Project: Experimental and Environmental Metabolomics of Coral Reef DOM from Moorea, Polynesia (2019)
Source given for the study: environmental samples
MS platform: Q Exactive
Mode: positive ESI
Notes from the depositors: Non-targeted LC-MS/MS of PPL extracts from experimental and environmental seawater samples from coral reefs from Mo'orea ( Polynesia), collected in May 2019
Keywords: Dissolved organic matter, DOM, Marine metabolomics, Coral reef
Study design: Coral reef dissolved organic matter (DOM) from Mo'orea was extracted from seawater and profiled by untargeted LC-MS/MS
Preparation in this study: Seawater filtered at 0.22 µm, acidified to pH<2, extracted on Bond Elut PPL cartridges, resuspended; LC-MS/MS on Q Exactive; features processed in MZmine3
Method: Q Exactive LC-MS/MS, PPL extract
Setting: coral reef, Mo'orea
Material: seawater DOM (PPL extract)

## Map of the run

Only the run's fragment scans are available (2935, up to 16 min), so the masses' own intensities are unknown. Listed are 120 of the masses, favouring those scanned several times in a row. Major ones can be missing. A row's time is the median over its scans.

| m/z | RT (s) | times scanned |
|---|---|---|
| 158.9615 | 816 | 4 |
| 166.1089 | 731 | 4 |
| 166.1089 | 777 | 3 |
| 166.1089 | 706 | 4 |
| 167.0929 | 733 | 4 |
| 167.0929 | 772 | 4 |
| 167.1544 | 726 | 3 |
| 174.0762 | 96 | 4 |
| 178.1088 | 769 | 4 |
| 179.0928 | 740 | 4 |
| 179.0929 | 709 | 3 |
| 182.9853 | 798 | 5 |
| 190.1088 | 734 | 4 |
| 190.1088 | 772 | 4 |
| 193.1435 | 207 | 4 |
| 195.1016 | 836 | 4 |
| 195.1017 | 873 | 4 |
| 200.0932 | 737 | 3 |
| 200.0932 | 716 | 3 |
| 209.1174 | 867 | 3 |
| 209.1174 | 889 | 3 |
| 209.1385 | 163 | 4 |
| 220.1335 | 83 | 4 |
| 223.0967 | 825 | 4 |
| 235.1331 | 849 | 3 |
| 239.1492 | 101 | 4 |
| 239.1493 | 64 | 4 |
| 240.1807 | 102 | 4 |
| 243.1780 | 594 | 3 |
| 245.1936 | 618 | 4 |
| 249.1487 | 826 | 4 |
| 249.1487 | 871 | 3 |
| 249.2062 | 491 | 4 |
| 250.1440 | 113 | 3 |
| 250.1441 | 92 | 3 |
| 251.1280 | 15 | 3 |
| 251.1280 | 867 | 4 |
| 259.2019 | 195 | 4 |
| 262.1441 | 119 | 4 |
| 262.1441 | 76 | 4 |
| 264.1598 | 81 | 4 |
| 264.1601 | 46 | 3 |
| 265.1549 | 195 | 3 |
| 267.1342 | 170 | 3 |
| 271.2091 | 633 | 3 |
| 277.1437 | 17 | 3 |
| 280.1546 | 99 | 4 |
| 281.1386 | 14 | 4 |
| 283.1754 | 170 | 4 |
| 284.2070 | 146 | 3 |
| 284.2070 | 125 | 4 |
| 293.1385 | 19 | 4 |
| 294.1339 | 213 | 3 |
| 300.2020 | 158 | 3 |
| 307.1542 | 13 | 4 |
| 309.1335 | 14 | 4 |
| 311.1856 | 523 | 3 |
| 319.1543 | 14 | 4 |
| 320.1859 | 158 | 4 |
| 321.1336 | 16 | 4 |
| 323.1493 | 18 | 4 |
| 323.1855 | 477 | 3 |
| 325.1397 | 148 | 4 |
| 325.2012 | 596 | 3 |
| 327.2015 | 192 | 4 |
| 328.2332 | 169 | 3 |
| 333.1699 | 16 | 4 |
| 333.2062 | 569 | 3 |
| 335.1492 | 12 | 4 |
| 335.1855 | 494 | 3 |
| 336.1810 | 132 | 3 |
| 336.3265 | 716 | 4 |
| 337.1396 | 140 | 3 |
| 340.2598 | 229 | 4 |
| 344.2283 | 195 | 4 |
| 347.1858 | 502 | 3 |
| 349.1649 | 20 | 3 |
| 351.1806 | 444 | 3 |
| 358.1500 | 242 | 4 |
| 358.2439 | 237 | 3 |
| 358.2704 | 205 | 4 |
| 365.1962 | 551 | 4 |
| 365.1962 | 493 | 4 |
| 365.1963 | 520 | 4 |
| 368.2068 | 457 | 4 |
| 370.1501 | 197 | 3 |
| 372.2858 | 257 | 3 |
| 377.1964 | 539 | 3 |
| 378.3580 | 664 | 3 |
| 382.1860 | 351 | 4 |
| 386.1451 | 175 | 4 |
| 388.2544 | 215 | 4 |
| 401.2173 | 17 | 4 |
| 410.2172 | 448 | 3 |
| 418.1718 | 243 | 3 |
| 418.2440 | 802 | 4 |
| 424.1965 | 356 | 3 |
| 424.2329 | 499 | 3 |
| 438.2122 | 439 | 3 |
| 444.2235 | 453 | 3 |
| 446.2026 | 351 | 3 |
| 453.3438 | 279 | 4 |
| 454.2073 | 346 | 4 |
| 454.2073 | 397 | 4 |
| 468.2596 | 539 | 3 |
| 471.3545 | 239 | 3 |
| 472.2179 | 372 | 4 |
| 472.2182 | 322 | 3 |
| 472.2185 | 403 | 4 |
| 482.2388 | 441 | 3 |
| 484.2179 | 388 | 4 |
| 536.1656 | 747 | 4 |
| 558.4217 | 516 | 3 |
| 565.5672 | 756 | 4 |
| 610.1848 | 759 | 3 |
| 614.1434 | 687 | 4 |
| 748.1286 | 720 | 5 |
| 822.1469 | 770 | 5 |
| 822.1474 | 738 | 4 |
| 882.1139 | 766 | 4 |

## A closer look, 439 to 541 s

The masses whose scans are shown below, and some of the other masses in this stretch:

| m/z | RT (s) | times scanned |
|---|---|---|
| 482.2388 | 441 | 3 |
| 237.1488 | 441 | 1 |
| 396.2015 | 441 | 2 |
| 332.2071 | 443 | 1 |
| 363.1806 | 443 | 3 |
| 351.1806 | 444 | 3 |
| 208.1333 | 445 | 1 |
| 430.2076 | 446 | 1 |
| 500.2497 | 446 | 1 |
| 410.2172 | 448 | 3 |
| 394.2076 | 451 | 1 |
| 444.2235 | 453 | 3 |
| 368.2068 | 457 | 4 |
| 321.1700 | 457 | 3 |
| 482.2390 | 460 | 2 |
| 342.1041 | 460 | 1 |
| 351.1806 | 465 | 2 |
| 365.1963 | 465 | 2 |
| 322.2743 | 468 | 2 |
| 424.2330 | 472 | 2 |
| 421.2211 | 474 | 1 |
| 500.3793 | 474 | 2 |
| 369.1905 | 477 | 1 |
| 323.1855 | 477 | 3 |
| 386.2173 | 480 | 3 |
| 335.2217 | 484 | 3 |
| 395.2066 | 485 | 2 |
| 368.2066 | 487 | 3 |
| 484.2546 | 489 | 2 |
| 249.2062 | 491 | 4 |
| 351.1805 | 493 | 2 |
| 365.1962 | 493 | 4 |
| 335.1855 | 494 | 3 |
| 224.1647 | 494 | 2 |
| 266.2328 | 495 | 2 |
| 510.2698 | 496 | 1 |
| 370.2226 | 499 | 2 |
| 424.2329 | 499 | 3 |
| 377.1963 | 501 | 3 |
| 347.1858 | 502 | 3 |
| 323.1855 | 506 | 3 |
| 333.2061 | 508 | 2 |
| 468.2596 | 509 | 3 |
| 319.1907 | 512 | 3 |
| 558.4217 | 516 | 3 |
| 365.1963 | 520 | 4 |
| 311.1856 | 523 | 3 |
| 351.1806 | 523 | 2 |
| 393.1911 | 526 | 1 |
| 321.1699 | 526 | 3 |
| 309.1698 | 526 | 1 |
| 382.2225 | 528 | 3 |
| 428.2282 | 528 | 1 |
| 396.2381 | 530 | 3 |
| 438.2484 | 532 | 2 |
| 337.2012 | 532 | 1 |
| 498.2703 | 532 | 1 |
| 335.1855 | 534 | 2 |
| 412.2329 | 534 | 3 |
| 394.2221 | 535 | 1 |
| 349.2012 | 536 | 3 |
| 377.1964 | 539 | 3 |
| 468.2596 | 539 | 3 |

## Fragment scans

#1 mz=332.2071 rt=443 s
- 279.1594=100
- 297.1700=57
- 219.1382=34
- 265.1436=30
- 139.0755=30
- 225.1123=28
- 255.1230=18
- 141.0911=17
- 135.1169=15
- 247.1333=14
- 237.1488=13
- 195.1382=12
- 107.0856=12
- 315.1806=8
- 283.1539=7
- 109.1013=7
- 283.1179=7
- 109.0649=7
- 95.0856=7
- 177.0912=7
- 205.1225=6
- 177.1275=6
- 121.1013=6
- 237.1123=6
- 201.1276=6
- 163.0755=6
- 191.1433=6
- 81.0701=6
Ion C16H30NO6+, likely [M+NH4]+ of C16H26O6; structure open.

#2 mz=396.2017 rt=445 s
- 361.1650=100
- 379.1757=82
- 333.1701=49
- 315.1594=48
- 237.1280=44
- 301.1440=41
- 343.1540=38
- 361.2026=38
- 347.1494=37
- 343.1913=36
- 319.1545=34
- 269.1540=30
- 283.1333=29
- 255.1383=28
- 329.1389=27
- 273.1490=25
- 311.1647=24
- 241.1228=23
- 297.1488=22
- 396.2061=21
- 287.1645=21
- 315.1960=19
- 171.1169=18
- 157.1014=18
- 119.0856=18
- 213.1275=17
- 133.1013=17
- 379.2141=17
Assigned ions: 379.1757 C20H27O7+, 361.1650 C20H25O6+. Ion C20H30NO7+, likely [M+NH4]+ of C20H26O7; structure open.

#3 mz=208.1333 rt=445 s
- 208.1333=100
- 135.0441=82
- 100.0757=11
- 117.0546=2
Fragments: 135.0441 C8H7O2+, 100.0757 C5H10NO+. Ion formula C12H18NO2+; adduct and structure open.

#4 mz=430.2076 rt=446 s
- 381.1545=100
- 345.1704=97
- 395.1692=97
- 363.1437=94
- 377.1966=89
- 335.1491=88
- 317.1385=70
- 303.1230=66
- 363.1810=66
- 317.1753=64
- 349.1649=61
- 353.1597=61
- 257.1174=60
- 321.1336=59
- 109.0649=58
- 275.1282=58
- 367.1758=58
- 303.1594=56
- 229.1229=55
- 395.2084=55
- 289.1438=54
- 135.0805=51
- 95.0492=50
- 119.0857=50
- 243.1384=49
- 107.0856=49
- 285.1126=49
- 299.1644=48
Fragments: 381.1545 C19H25O8+, 363.1437 C19H23O7+, 335.1491 C18H23O6+, 317.1753 C19H25O4+, 317.1385 C18H21O5+, 303.1230 C17H19O5+. Ion C20H32NO9+, likely [M+NH4]+ of C20H28O9; structure open.

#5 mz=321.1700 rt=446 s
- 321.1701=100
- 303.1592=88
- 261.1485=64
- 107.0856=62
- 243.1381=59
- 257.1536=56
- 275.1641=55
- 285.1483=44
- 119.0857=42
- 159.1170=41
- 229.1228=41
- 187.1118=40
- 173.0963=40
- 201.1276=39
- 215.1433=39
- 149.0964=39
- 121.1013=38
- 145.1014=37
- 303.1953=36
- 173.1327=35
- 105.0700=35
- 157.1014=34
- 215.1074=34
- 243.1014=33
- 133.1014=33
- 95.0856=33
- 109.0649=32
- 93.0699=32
Assigned ions: 303.1592 C18H23O4+, 275.1641 C17H23O3+, 261.1485 C16H21O3+, 257.1536 C17H21O2+, 243.1381 C16H19O2+, 107.0856 C8H11+. Ion formula C18H25O5+; adduct and structure open.

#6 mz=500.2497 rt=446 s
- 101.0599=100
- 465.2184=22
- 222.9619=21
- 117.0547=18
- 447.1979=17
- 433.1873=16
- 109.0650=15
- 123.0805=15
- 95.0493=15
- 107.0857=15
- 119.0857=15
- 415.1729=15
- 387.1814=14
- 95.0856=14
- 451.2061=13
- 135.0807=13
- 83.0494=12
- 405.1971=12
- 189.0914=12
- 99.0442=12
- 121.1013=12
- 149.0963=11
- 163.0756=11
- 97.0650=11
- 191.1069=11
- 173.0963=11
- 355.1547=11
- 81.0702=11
Ion C24H38NO10+, likely [M+NH4]+ of C24H34O10; structure open.

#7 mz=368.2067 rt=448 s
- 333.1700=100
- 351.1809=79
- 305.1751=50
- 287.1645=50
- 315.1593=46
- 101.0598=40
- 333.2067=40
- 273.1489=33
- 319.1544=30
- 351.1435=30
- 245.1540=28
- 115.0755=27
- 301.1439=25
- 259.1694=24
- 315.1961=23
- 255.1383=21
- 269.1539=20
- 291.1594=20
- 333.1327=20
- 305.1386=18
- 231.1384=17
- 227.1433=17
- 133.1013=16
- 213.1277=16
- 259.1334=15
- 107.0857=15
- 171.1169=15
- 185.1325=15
Assigned ions: 351.1809 C19H27O6+, 333.1700 C19H25O5+, 315.1593 C19H23O4+, 305.1751 C18H25O4+, 287.1645 C18H23O3+, 101.0598 C5H9O2+. Ion C19H30NO6+, likely [M+NH4]+ of C19H26O6; structure open.

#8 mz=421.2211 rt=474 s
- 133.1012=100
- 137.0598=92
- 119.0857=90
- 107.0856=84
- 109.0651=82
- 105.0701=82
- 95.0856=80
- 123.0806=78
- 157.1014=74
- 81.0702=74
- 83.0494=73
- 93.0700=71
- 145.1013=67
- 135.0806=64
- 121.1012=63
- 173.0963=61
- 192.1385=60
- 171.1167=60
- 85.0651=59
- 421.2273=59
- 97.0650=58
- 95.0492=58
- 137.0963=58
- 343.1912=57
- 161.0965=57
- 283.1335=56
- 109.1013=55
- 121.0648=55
Ion formula C23H33O7+; adduct and structure open.

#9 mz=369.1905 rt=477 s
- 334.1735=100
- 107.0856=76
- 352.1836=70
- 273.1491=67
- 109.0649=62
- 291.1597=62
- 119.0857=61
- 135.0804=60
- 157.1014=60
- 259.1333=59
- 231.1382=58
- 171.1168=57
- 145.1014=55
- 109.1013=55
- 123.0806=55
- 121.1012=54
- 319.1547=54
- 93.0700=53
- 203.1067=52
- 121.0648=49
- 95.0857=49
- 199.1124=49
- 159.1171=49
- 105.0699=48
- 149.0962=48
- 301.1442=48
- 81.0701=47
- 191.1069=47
Ion formula C19H29O7+; adduct and structure open. Another ion of the same compound would help confirm this.

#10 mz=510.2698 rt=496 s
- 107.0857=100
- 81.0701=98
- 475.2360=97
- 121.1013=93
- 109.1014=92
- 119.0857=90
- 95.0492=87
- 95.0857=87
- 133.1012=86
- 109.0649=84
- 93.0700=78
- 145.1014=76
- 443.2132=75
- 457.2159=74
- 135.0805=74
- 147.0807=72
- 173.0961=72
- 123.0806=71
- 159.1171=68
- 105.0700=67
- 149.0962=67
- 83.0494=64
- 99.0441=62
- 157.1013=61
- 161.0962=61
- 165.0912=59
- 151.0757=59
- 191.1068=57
Fragment formulas: 107.0857 C8H11+, 81.0701 C6H9+. Ion C26H40NO9+, likely [M+NH4]+ of C26H36O9; structure open.

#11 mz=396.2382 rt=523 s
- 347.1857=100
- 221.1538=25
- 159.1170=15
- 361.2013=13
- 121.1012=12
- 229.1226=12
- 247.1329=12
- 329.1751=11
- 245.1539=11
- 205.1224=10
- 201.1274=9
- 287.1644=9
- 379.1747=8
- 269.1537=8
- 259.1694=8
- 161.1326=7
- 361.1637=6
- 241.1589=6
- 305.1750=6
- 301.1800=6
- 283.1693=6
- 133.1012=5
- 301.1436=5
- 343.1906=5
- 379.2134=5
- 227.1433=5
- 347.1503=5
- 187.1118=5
Ion C21H34NO6+, likely [M+NH4]+ of C21H30O6; structure open.

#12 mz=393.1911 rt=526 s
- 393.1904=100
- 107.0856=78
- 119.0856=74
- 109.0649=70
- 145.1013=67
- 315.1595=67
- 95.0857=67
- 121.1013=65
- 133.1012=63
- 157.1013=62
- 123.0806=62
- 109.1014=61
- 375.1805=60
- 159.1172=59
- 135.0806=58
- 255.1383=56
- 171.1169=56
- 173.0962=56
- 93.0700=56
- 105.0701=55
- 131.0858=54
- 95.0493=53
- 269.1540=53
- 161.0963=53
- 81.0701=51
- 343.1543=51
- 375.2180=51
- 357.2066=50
Peaks explained: 145.1013 C11H13+, 119.0856 C9H11+, 109.0649 C7H9O+, 107.0856 C8H11+. Ion formula C21H29O7+; adduct and structure open.

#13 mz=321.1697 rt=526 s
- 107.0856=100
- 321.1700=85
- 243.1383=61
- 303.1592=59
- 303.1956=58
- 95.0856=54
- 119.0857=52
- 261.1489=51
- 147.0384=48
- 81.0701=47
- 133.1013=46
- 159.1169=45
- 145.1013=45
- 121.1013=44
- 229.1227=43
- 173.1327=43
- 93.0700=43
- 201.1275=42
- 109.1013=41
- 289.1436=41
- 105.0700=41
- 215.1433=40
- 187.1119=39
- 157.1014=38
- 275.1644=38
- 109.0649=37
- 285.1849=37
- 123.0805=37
Fragment formulas: 303.1592 C18H23O4+, 261.1489 C16H21O3+, 243.1383 C16H19O2+, 119.0857 C9H11+, 107.0856 C8H11+, 95.0856 C7H11+. Ion C18H25O5+, likely [M+H]+ of C18H24O5; structure open.

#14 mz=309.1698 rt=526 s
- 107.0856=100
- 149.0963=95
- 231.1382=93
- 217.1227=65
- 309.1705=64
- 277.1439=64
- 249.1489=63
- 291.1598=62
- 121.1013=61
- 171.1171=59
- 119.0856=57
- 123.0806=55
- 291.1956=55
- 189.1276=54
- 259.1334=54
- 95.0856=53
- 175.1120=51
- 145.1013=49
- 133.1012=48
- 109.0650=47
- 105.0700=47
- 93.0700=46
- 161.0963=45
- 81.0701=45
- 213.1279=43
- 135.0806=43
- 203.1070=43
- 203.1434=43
Ion formula C17H25O5+; adduct and structure open.

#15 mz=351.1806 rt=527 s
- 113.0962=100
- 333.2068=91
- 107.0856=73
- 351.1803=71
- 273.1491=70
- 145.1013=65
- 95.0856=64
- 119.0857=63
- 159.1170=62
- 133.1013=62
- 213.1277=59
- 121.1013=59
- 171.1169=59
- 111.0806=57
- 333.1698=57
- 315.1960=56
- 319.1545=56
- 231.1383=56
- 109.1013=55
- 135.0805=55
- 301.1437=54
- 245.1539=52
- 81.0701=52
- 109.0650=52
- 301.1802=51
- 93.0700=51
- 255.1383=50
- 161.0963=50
Assigned product ions: 273.1491 C17H21O3+, 113.0962 C7H13O+, 107.0856 C8H11+. Ion formula C19H27O6+; adduct and structure open.

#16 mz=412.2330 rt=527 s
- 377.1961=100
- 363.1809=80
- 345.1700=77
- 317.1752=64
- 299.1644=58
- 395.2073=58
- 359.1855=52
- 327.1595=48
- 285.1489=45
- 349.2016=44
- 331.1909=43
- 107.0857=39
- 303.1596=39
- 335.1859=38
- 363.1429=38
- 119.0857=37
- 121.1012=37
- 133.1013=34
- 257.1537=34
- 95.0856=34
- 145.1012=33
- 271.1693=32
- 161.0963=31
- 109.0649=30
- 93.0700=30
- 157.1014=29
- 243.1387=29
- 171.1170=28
Ion C21H34NO7+, likely [M+NH4]+ of C21H30O7; structure open.

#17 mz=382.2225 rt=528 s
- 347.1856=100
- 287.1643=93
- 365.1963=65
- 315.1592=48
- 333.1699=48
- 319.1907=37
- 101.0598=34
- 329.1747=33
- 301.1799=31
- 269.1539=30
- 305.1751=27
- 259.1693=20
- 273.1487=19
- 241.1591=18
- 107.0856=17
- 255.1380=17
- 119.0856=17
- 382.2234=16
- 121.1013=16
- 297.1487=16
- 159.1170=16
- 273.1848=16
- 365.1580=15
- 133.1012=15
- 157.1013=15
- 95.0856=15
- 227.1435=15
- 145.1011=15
Ion C20H32NO6+, likely [M+NH4]+ of C20H28O6; structure open.

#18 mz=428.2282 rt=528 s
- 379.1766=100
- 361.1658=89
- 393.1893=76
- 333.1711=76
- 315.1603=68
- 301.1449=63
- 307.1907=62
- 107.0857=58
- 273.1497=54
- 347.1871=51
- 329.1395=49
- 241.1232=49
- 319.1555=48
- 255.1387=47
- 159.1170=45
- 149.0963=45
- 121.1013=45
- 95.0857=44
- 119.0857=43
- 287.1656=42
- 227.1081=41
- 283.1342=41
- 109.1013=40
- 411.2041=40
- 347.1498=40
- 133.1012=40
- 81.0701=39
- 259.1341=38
Ion C21H34NO8+, likely [M+NH4]+ of C21H30O8; structure open.

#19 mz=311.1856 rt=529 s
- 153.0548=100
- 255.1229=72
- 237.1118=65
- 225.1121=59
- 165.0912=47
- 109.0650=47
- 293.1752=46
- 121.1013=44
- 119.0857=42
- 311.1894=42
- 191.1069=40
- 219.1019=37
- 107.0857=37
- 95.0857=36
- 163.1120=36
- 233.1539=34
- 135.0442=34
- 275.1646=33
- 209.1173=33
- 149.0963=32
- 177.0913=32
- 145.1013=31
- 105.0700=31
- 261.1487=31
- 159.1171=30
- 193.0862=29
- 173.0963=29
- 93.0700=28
Ion formula C17H27O5+; adduct and structure open.

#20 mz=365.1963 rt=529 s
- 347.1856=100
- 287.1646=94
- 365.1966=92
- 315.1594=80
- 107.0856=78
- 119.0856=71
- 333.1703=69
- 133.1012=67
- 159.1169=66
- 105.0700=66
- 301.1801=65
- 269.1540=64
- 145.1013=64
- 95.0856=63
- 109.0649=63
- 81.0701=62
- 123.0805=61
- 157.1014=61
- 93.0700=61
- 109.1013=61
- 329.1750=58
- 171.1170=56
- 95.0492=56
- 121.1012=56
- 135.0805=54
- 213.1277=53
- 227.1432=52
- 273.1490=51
Assigned ions: 347.1856 C20H27O5+, 333.1703 C19H25O5+, 315.1594 C19H23O4+, 287.1646 C18H23O3+, 119.0856 C9H11+, 107.0856 C8H11+. Ion formula C20H29O6+; adduct and structure open.

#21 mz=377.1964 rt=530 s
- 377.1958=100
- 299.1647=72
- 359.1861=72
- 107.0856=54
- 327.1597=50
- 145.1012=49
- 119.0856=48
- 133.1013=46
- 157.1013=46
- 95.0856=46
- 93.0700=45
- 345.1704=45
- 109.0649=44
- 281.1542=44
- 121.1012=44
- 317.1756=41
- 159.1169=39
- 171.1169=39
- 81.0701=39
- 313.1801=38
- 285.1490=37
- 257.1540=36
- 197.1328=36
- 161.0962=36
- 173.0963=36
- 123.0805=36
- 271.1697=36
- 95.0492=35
Ion formula C21H29O6+; adduct and structure open.

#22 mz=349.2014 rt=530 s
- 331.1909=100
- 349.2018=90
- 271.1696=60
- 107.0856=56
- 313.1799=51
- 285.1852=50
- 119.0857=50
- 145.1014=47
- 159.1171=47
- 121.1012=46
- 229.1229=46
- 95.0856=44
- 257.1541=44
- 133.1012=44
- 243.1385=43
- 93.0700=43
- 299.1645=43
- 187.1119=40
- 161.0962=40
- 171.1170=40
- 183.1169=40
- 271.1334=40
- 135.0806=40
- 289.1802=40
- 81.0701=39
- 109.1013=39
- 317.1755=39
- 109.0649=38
Ion formula C20H29O5+; adduct and structure open.

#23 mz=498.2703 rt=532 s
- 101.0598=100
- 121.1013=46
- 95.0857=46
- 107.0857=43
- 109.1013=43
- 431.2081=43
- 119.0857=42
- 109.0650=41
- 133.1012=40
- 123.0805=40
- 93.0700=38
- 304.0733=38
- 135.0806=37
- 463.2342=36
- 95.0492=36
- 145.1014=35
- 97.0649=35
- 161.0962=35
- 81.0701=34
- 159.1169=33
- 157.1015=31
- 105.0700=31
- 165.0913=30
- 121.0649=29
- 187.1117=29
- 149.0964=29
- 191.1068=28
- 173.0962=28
Ion C25H40NO9+, likely [M+NH4]+ of C25H36O9; structure open.

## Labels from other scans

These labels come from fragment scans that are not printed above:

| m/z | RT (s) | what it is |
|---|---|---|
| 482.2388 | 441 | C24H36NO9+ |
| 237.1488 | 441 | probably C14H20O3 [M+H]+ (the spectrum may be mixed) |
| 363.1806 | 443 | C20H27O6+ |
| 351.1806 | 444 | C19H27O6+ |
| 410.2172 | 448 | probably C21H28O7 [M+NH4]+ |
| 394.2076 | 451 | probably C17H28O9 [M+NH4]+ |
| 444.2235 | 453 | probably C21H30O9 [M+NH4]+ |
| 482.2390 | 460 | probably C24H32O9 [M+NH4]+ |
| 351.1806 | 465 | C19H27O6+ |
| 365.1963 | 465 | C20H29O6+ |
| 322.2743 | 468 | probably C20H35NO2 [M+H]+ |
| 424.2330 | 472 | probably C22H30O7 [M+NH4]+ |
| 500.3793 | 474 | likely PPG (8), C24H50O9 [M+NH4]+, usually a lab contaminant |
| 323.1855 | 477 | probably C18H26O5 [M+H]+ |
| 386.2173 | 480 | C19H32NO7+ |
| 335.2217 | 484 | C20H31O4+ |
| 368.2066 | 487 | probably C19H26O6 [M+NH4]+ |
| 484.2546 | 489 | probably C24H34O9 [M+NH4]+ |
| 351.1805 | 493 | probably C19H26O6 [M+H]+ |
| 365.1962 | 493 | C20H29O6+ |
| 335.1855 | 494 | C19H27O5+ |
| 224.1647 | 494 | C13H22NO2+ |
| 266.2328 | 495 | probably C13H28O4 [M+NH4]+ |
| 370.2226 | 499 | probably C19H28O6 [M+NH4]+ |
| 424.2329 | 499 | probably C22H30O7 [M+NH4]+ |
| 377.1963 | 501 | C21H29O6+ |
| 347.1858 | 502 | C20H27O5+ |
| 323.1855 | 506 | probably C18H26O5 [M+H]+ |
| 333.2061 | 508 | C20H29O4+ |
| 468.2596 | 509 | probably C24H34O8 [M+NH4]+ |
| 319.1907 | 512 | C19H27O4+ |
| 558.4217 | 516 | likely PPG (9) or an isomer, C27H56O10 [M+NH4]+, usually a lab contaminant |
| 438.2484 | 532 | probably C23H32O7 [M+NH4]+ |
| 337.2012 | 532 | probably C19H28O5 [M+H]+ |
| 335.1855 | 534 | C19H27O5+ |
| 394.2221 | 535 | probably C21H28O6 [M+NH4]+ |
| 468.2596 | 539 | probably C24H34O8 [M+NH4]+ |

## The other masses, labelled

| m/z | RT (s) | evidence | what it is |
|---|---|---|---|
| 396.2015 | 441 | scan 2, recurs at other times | probably C20H26O7 [M+NH4]+ (perhaps background, or a peak's tail) |
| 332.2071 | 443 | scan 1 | probably C16H26O6 [M+NH4]+ |
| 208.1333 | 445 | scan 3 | C12H18NO2+ |
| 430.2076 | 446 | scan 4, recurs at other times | probably C20H28O9 [M+NH4]+ (perhaps background, or a peak's tail) |
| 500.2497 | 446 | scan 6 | probably C24H34O10 [M+NH4]+ |
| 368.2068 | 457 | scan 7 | probably C19H26O6 [M+NH4]+ |
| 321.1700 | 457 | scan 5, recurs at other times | C18H25O5+ (perhaps background, or a peak's tail) |
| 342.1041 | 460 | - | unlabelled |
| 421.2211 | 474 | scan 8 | C23H33O7+ |
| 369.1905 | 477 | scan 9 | probably C19H29O7+ |
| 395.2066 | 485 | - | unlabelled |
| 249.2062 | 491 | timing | probably [M+H]+ of the molecule that gives 266.2328 (C13H28O4) |
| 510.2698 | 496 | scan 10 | probably C26H36O9 [M+NH4]+ |
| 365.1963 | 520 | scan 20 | C20H29O6+ |
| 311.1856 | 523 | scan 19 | C17H27O5+ |
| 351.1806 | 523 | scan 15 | C19H27O6+ |
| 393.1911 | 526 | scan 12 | C21H29O7+ |
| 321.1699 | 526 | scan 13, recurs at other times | probably C18H24O5 [M+H]+ (perhaps background, or a peak's tail) |
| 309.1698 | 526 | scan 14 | C17H25O5+ |
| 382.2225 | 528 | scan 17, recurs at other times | probably C20H28O6 [M+NH4]+ (perhaps background, or a peak's tail) |
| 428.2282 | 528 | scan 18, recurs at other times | probably C21H30O8 [M+NH4]+ (perhaps background, or a peak's tail) |
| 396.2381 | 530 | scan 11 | probably C21H30O6 [M+NH4]+ |
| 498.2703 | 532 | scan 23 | probably C25H36O9 [M+NH4]+ |
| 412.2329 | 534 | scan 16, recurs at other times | probably C21H30O7 [M+NH4]+ (perhaps background, or a peak's tail) |
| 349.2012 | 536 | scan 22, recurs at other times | C20H29O5+ (perhaps background, or a peak's tail) |
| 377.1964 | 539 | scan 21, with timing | probably [M+H]+ of the molecule that gives 394.2221 (C21H28O6) |

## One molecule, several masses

- At 495 s, 2 masses probably come from one molecule, C13H28O4: 266.2328 [M+NH4]+ and 249.2062 [M+H]+.
- At 535 s, 2 masses probably come from one molecule, C21H28O6: 394.2221 [M+NH4]+ and 377.1964 [M+H]+.